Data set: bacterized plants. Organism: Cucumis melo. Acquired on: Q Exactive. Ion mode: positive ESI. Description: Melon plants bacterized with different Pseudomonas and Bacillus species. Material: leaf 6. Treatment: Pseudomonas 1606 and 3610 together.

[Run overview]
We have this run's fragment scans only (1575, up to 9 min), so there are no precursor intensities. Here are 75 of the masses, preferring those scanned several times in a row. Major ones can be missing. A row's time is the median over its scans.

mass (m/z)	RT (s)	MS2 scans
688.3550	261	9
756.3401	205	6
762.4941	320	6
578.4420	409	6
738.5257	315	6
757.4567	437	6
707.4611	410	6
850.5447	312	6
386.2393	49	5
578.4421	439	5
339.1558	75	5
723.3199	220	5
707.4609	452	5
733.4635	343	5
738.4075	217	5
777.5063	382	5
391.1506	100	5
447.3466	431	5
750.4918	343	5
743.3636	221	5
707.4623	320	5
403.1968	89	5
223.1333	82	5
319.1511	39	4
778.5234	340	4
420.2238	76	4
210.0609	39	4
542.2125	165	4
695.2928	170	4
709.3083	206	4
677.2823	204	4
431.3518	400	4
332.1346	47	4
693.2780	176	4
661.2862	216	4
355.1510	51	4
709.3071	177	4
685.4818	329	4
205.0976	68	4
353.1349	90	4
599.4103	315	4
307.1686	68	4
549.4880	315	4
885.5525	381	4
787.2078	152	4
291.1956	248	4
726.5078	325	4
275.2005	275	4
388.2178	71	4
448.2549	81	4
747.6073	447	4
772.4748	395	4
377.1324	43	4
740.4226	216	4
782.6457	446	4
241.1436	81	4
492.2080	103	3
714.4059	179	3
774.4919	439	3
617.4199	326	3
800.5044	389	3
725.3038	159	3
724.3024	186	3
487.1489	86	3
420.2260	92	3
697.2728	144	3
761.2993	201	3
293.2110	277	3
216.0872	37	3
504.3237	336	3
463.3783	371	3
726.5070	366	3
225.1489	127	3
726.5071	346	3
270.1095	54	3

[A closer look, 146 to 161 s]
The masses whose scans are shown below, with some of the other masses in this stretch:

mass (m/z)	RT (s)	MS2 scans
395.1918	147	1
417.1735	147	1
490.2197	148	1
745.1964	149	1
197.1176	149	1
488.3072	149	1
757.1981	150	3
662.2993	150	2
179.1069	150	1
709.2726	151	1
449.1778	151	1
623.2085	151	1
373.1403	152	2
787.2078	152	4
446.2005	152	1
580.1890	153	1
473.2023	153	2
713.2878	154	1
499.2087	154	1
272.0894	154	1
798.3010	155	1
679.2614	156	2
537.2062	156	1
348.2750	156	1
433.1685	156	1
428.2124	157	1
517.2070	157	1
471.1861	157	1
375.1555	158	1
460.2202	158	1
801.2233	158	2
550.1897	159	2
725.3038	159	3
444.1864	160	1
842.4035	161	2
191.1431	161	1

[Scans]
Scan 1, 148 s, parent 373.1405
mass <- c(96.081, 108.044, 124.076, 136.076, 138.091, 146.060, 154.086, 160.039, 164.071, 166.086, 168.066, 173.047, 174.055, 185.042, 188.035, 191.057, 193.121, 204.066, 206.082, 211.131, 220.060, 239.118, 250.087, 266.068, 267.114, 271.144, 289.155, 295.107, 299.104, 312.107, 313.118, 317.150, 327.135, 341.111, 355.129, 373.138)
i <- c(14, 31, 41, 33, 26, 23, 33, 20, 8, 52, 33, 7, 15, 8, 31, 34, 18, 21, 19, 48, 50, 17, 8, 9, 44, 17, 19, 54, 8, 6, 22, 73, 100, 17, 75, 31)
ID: Neutral losses: H2O to 355.129, CH2O2 to 327.135. Candidate ion formulas, none certain: C19H21N2O6+, score 0.81. If right, neutral C19H20N2O6, [M+H]+. Assuming C19H21N2O6+: fragment formulas: 355.129 C19H19N2O5+, 327.135 C18H19N2O4+, 317.150 C17H21N2O4+, 313.118 C17H17N2O4+, 299.104 C16H15N2O4+, 295.107 C17H15N2O3+, 289.155 C16H21N2O3+, 271.144 C16H19N2O2+, 267.114 C16H15N2O2+, 250.087 C16H12NO2+, 239.118 C15H15N2O+, 220.060 C11H10NO4+, 206.082 C11H12NO3+, 204.066 C11H10NO3+, 188.035 C10H6NO3+, 174.055 C10H8NO2+, 168.066 C8H10NO3+, 166.086 C9H12NO2+, 164.071 C9H10NO2+, 160.039 C9H6NO2+, 154.086 C8H12NO2+, 146.060 C9H8NO+, 138.091 C8H12NO+, 136.076 C8H10NO+, 124.076 C7H10NO+, 108.044 C6H6NO+, 96.081 C6H10N+. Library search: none.

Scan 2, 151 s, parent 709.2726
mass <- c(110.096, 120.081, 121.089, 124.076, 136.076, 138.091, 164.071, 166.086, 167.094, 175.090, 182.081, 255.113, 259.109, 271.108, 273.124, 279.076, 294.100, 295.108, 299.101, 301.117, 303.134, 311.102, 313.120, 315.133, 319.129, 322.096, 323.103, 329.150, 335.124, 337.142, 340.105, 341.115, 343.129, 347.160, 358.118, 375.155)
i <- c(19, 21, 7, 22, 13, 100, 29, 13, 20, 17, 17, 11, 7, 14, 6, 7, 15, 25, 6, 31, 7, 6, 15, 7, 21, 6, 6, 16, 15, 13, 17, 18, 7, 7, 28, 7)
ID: Best ion formula, uncertain: C35H41N4O12+.
Peak formulas, by exact mass: 375.155 = C19H23N2O6+ | 358.118 = C21H16N3O3+ | 347.160 = C18H23N2O5+ | 343.129 = C18H19N2O5+ | 341.115 = C18H17N2O5+ | 340.105 = C18H16N2O5+• | 337.142 = C19H19N3O3+• | 335.124 = C16H19N2O6+ | 329.150 = C18H21N2O4+ | 323.103 = C18H15N2O4+ | 319.129 = C16H19N2O5+ | 315.133 = C17H19N2O4+ | 311.102 = C17H15N2O4+ | 303.134 = C16H19N2O4+ | 295.108 = C17H15N2O3+ | 294.100 = C17H14N2O3+• | 279.076 = C16H11N2O3+ | 273.124 = C15H17N2O3+ | 271.108 = C15H15N2O3+ | 259.109 = C14H15N2O3+ | 255.113 = C15H15N2O2+ | 182.081 = C9H12NO3+ | 167.094 = C9H13NO2+• | 166.086 = C9H12NO2+ | 164.071 = C9H10NO2+ | 138.091 = C8H12NO+ | 136.076 = C8H10NO+ | 124.076 = C7H10NO+ | 120.081 = C8H10N+ | 110.096 = C7H12N+

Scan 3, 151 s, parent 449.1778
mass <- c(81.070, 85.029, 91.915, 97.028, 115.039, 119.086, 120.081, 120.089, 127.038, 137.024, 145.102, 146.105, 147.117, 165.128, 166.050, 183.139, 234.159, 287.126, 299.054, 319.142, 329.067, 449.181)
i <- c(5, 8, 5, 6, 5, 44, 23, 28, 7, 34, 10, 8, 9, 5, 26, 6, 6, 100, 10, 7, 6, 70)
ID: Neutral losses: C6H10O5 to 287.126. By mass alone: 165.128 C11H17O+, 147.117 C11H15+, 145.102 C11H13+, 120.081 C8H10N+, 119.086 C9H11+, 115.039 C5H7O3+, 97.028 C5H5O2+, 85.029 C4H5O2+, 81.070 C6H9+. No formula scored well. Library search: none.

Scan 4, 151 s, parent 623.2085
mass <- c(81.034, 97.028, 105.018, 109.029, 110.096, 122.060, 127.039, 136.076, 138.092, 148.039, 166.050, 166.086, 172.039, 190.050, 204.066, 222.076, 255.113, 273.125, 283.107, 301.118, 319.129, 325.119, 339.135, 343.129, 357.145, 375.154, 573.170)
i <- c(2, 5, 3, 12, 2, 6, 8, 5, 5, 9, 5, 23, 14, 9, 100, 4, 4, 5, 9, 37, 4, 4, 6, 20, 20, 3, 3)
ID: Candidate ion formulas, none certain: C28H35N2O14+, score 0.53. Assuming C28H35N2O14+: assigned product ions: 357.145 C19H21N2O5+, 343.129 C18H19N2O5+, 339.135 C19H19N2O4+, 301.118 C16H17N2O4+, 283.107 C16H15N2O3+, 273.125 C15H17N2O3+, 255.113 C15H15N2O2+, 204.066 C11H10NO3+, 190.050 C10H8NO3+, 172.039 C10H6NO2+, 166.086 C9H12NO2+, 166.050 C8H8NO3+, 148.039 C8H6NO2+, 138.092 C8H12NO+, 136.076 C8H10NO+, 127.039 C6H7O3+, 122.060 C7H8NO+, 109.029 C6H5O2+, 97.028 C5H5O2+. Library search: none.

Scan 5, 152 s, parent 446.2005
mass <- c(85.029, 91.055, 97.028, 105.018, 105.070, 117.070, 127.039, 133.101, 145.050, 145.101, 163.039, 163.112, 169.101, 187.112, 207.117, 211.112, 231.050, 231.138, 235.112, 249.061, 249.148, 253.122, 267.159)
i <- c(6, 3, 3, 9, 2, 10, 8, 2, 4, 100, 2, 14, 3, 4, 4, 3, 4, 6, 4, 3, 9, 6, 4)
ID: Best ion formula, uncertain: C20H32NO10+.
Peak formulas, by exact mass: 253.122 = C17H17O2+ | 249.148 = C15H21O3+ | 235.112 = C17H15O+ | 231.138 = C15H19O2+ | 207.117 = C16H15+ | 163.112 = C11H15O+ | 145.101 = C11H13+ | 127.039 = C6H7O3+ | 117.070 = C9H9+ | 105.018 = C3H5O4+ | 85.029 = C4H5O2+

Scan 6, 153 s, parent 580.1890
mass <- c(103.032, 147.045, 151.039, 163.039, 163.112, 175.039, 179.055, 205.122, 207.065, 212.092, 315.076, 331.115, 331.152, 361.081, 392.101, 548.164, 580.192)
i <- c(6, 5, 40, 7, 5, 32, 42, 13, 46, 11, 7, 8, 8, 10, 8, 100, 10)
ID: Best ion formula, uncertain: C23H34NO16+.
Peak formulas, by exact mass: 580.192 = precursor | 212.092 = C10H14NO4+ | 207.065 = C11H11O4+ | 205.122 = C13H17O2+ | 179.055 = C6H11O6+ | 175.039 = C10H7O3+ | 163.112 = C11H15O+ | 163.039 = C9H7O3+ | 151.039 = C8H7O3+ | 147.045 = C9H7O2+

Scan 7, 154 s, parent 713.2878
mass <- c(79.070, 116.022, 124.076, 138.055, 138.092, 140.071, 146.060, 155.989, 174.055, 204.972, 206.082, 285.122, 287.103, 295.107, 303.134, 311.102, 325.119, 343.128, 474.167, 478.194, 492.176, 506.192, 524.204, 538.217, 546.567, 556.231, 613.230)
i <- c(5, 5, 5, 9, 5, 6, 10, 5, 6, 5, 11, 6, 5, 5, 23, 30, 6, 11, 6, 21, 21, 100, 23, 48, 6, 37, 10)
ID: By mass alone: 138.092 C8H12NO+, 138.055 C7H8NO2+, 124.076 C7H10NO+. No formula scored well. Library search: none.

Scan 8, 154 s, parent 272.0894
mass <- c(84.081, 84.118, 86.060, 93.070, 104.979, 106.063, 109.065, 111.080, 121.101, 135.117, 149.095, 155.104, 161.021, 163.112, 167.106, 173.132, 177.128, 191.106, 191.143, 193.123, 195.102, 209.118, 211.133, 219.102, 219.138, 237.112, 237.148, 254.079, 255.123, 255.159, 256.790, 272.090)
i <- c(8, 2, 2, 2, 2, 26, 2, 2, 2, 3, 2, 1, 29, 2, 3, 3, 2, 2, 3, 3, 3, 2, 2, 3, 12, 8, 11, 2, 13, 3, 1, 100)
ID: Best ion formula, uncertain: C13H15NNaO4+.
Peak formulas, by exact mass: 272.090 = precursor | 254.079 = C13H13NNaO3+ (loss of H2O) | 219.102 = C13H15O3+ (loss of NNaO) | 195.102 = C11H15O3+ (loss of C2NNaO) | 191.106 = C12H15O2+ (loss of CNNaO2) | 167.106 = C10H15O2+ | 163.112 = C11H15O+ | 161.021 = C7H6NaO3+ | 149.095 = C10H13O+ | 135.117 = C10H15+ | 121.101 = C9H13+ | 111.080 = C7H11O+ | 109.065 = C7H9O+ | 106.063 = C5H9NNa+ | 93.070 = C7H9+ | 86.060 = C4H8NO+ | 84.081 = C5H10N+

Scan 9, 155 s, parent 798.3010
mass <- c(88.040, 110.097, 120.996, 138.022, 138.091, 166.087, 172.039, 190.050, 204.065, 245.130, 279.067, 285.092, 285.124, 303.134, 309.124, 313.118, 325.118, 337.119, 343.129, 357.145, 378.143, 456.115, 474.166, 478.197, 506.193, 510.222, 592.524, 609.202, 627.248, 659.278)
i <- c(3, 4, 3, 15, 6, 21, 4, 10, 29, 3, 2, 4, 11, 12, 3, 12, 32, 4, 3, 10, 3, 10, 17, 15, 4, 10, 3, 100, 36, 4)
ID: By mass alone: 166.087 C9H12NO2+, 138.091 C8H12NO+. No formula scored well. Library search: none.

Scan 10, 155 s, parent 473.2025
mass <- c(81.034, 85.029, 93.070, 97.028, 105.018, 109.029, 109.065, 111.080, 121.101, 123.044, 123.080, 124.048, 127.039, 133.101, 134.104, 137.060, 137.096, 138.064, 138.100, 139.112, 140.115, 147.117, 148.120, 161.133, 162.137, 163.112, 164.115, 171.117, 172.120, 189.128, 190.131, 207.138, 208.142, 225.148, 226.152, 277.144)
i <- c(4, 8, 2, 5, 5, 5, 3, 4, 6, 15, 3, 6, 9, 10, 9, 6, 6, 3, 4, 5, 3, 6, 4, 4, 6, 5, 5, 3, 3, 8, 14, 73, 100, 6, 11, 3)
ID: Best ion formula, uncertain: C22H33O11+. Much of the strong signal is not assigned to this ion.

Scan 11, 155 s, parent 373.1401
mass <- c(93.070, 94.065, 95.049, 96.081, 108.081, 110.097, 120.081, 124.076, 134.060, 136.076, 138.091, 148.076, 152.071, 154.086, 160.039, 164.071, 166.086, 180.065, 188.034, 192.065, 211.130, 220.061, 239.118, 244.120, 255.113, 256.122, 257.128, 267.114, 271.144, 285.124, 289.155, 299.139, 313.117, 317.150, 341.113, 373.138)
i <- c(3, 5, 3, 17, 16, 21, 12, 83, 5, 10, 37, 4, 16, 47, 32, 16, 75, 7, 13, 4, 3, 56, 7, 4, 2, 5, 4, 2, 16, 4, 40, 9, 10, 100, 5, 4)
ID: Likely metal adduct ion.

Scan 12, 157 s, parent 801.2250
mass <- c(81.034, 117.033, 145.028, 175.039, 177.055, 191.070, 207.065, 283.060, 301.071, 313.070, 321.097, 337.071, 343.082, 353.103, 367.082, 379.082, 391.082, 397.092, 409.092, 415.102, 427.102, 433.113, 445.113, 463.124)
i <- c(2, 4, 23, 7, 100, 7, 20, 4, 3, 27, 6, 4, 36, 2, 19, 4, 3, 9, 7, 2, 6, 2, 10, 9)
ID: [M+H]+ of C38H40O19; a weak lead is 6'''-O-Sinapoylsaponarin, COc1cc(C=CC(=O)OCC2OC(Oc3cc4oc(-c5ccc(O)cc5)cc(=O)c4c(O)c3C3OC(CO)C(O)C(O)C3O)C(O)C(O)C2O)cc(OC)c1O or something close to it.
Chance of each structure for C38H40O19 [M+H]+: 6'''-O-Sinapoylsaponarin, COc1cc(C=CC(=O)OCC2OC(Oc3cc4oc(-c5ccc(O)cc5)cc(=O)c4c(O)c3C3OC(CO)C(O)C(O)C3O)C(O)C(O)C2O)cc(OC)c1O: 0.14 | 2''-O-(6-sinapoylglucosyl)isovitexin, COc1cc(C=CC(=O)OCC2OC(OC3C(c4c(O)cc5oc(-c6ccc(O)cc6)cc(=O)c5c4O)OC(CO)C(O)C3O)C(O)C(O)C2O)cc(OC)c1O: 0.09 | none of these: 0.77
Peak formulas, by exact mass: 463.124 = C22H23O11+ | 445.113 = C22H21O10+ | 427.102 = C22H19O9+ | 409.092 = C22H17O8+ | 397.092 = C21H17O8+ | 379.082 = C21H15O7+ | 367.082 = C20H15O7+ | 343.082 = C18H15O7+ | 321.097 = C16H17O7+ | 313.070 = C17H13O6+ | 283.060 = C16H11O5+ | 207.065 = C11H11O4+ | 191.070 = C11H11O3+ | 177.055 = C10H9O3+ | 175.039 = C10H7O3+ | 145.028 = C9H5O2+

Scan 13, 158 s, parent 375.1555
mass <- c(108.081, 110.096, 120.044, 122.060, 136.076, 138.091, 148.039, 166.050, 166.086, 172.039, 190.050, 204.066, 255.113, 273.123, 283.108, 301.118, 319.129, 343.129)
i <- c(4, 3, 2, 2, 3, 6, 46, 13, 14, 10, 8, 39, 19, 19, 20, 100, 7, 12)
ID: Ion C19H23N2O6+, likely [M+H]+ of C19H22N2O6; structure open.
Peak formulas, by exact mass: 343.129 = C18H19N2O5+ (loss of CH4O) | 319.129 = C16H19N2O5+ (loss of C3H4O) | 301.118 = C16H17N2O4+ (loss of C3H6O2) | 283.108 = C16H15N2O3+ (loss of C3H8O3) | 273.123 = C15H17N2O3+ | 255.113 = C15H15N2O2+ | 204.066 = C11H10NO3+ | 190.050 = C10H8NO3+ | 172.039 = C10H6NO2+ | 166.086 = C9H12NO2+ | 166.050 = C8H8NO3+ | 148.039 = C8H6NO2+ | 138.091 = C8H12NO+ | 108.081 = C7H10N+

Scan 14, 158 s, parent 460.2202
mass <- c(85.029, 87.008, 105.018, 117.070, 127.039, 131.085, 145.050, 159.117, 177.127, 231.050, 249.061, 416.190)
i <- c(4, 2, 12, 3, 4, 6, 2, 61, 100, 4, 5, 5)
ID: By mass alone: 159.117 C12H15+, 131.085 C10H11+, 105.018 C3H5O4+. No formula scored well. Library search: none.

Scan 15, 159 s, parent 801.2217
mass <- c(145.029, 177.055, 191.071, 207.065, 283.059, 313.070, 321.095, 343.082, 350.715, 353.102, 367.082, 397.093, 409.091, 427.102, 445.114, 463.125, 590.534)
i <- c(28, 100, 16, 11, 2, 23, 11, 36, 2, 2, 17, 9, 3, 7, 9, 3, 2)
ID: Ion C38H41O19+, likely [M+H]+ of C38H40O19; structure open. A better scan would help confirm this.
Peak formulas, by exact mass: 445.114 = C22H21O10+ | 427.102 = C22H19O9+ | 397.093 = C21H17O8+ | 367.082 = C20H15O7+ | 343.082 = C18H15O7+ | 207.065 = C11H11O4+ | 191.071 = C11H11O3+ | 177.055 = C10H9O3+ | 145.029 = C9H5O2+

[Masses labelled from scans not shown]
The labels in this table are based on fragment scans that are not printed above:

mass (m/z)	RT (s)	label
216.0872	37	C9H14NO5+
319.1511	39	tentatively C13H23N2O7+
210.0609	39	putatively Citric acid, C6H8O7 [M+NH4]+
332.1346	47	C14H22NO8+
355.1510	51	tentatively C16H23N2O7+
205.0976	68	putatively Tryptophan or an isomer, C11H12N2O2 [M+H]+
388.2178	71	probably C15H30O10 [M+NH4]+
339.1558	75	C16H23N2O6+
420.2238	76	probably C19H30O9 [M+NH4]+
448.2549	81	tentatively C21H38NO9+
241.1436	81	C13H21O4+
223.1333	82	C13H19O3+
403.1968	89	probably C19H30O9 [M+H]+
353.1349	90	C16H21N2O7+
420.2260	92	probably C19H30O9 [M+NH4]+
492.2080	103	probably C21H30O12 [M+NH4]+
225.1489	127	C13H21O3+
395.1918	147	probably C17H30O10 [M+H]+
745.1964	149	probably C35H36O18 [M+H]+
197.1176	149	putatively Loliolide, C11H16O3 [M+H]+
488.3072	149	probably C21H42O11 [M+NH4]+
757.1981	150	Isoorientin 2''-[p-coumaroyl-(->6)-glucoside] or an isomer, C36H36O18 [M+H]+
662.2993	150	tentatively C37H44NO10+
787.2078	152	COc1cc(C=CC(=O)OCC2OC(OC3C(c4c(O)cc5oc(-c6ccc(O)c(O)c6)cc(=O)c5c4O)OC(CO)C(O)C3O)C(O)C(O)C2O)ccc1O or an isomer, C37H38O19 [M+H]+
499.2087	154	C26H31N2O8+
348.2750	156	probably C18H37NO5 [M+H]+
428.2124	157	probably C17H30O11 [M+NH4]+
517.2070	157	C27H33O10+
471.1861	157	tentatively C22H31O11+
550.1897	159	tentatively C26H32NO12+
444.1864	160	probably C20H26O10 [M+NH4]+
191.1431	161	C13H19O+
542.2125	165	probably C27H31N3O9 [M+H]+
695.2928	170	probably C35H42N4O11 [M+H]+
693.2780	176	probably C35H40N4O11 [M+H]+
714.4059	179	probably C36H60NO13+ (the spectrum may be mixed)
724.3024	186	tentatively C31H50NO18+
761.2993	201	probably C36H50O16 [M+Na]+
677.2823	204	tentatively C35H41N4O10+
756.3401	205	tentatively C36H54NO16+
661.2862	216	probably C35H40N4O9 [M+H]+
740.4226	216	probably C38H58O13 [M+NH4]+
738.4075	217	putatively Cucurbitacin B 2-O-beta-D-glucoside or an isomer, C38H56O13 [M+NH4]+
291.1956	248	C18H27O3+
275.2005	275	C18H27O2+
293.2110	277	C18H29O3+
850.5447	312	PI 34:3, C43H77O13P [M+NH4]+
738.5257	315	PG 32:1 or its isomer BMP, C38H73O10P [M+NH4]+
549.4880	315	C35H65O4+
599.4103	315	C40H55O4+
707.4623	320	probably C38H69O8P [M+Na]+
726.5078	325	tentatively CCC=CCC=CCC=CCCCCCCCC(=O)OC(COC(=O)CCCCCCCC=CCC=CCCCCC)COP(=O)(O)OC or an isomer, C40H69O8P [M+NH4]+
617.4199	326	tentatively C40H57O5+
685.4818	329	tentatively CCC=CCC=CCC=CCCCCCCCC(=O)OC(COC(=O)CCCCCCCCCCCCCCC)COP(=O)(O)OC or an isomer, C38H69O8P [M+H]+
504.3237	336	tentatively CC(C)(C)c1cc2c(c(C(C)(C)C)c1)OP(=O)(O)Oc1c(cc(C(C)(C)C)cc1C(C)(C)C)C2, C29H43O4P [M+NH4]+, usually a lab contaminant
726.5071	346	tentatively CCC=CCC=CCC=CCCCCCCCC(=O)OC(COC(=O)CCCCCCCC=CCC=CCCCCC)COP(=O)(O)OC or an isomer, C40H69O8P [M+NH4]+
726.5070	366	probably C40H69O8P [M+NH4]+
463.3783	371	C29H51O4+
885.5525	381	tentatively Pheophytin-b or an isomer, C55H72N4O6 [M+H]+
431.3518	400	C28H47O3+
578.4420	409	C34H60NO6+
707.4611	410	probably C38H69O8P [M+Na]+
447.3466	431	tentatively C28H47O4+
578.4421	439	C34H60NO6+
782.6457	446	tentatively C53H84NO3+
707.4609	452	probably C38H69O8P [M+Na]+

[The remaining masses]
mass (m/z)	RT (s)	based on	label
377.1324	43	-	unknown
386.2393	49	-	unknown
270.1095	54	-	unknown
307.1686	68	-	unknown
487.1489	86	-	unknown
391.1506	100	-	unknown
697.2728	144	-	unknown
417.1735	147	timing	probably [M+Na]+ of the molecule that gives 395.1918 (C17H30O10)
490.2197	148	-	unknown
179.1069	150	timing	probably [M+H-H2O]+ of the molecule that gives 197.1176 (putatively Loliolide)
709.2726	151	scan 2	tentatively C35H41N4O12+
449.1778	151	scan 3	unknown
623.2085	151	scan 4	unknown
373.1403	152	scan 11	probably a metal adduct ion
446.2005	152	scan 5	tentatively C20H32NO10+
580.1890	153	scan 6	tentatively C23H34NO16+
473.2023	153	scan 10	tentatively C22H33O11+ (the spectrum may be mixed)
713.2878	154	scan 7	unknown
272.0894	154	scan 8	tentatively C13H15NNaO4+
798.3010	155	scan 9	unknown
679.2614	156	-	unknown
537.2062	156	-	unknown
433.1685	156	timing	probably [M+Na]+ of the molecule that gives 428.2124 (C17H30O11)
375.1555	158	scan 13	probably C19H22N2O6 [M+H]+
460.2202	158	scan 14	unknown
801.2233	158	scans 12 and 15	tentatively 6'''-O-Sinapoylsaponarin or an isomer, C38H40O19 [M+H]+
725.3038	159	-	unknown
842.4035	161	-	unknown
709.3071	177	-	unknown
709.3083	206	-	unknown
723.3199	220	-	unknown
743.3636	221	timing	probably [M+Na]+ of the molecule that gives 738.4075 (putatively Cucurbitacin B 2-O-beta-D-glucoside or an isomer)
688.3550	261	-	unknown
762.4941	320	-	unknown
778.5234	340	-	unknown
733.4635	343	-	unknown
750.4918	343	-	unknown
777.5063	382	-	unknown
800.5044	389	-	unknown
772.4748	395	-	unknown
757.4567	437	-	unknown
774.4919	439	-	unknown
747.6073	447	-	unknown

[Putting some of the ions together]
- At 147 s, 2 masses probably come from one molecule, C17H30O10: 395.1918 [M+H]+ and 417.1735 [M+Na]+.
- At 149 s, 2 masses probably come from one molecule, putatively Loliolide (C11H16O3): 197.1176 [M+H]+ and 179.1069 [M+H-H2O]+.
- At 157 s, 2 masses probably come from one molecule, C17H30O11: 428.2124 [M+NH4]+ and 433.1685 [M+Na]+.
- At 217 s, 2 masses probably come from one molecule, putatively Cucurbitacin B 2-O-beta-D-glucoside or an isomer (C38H56O13): 738.4075 [M+NH4]+ and 743.3636 [M+Na]+.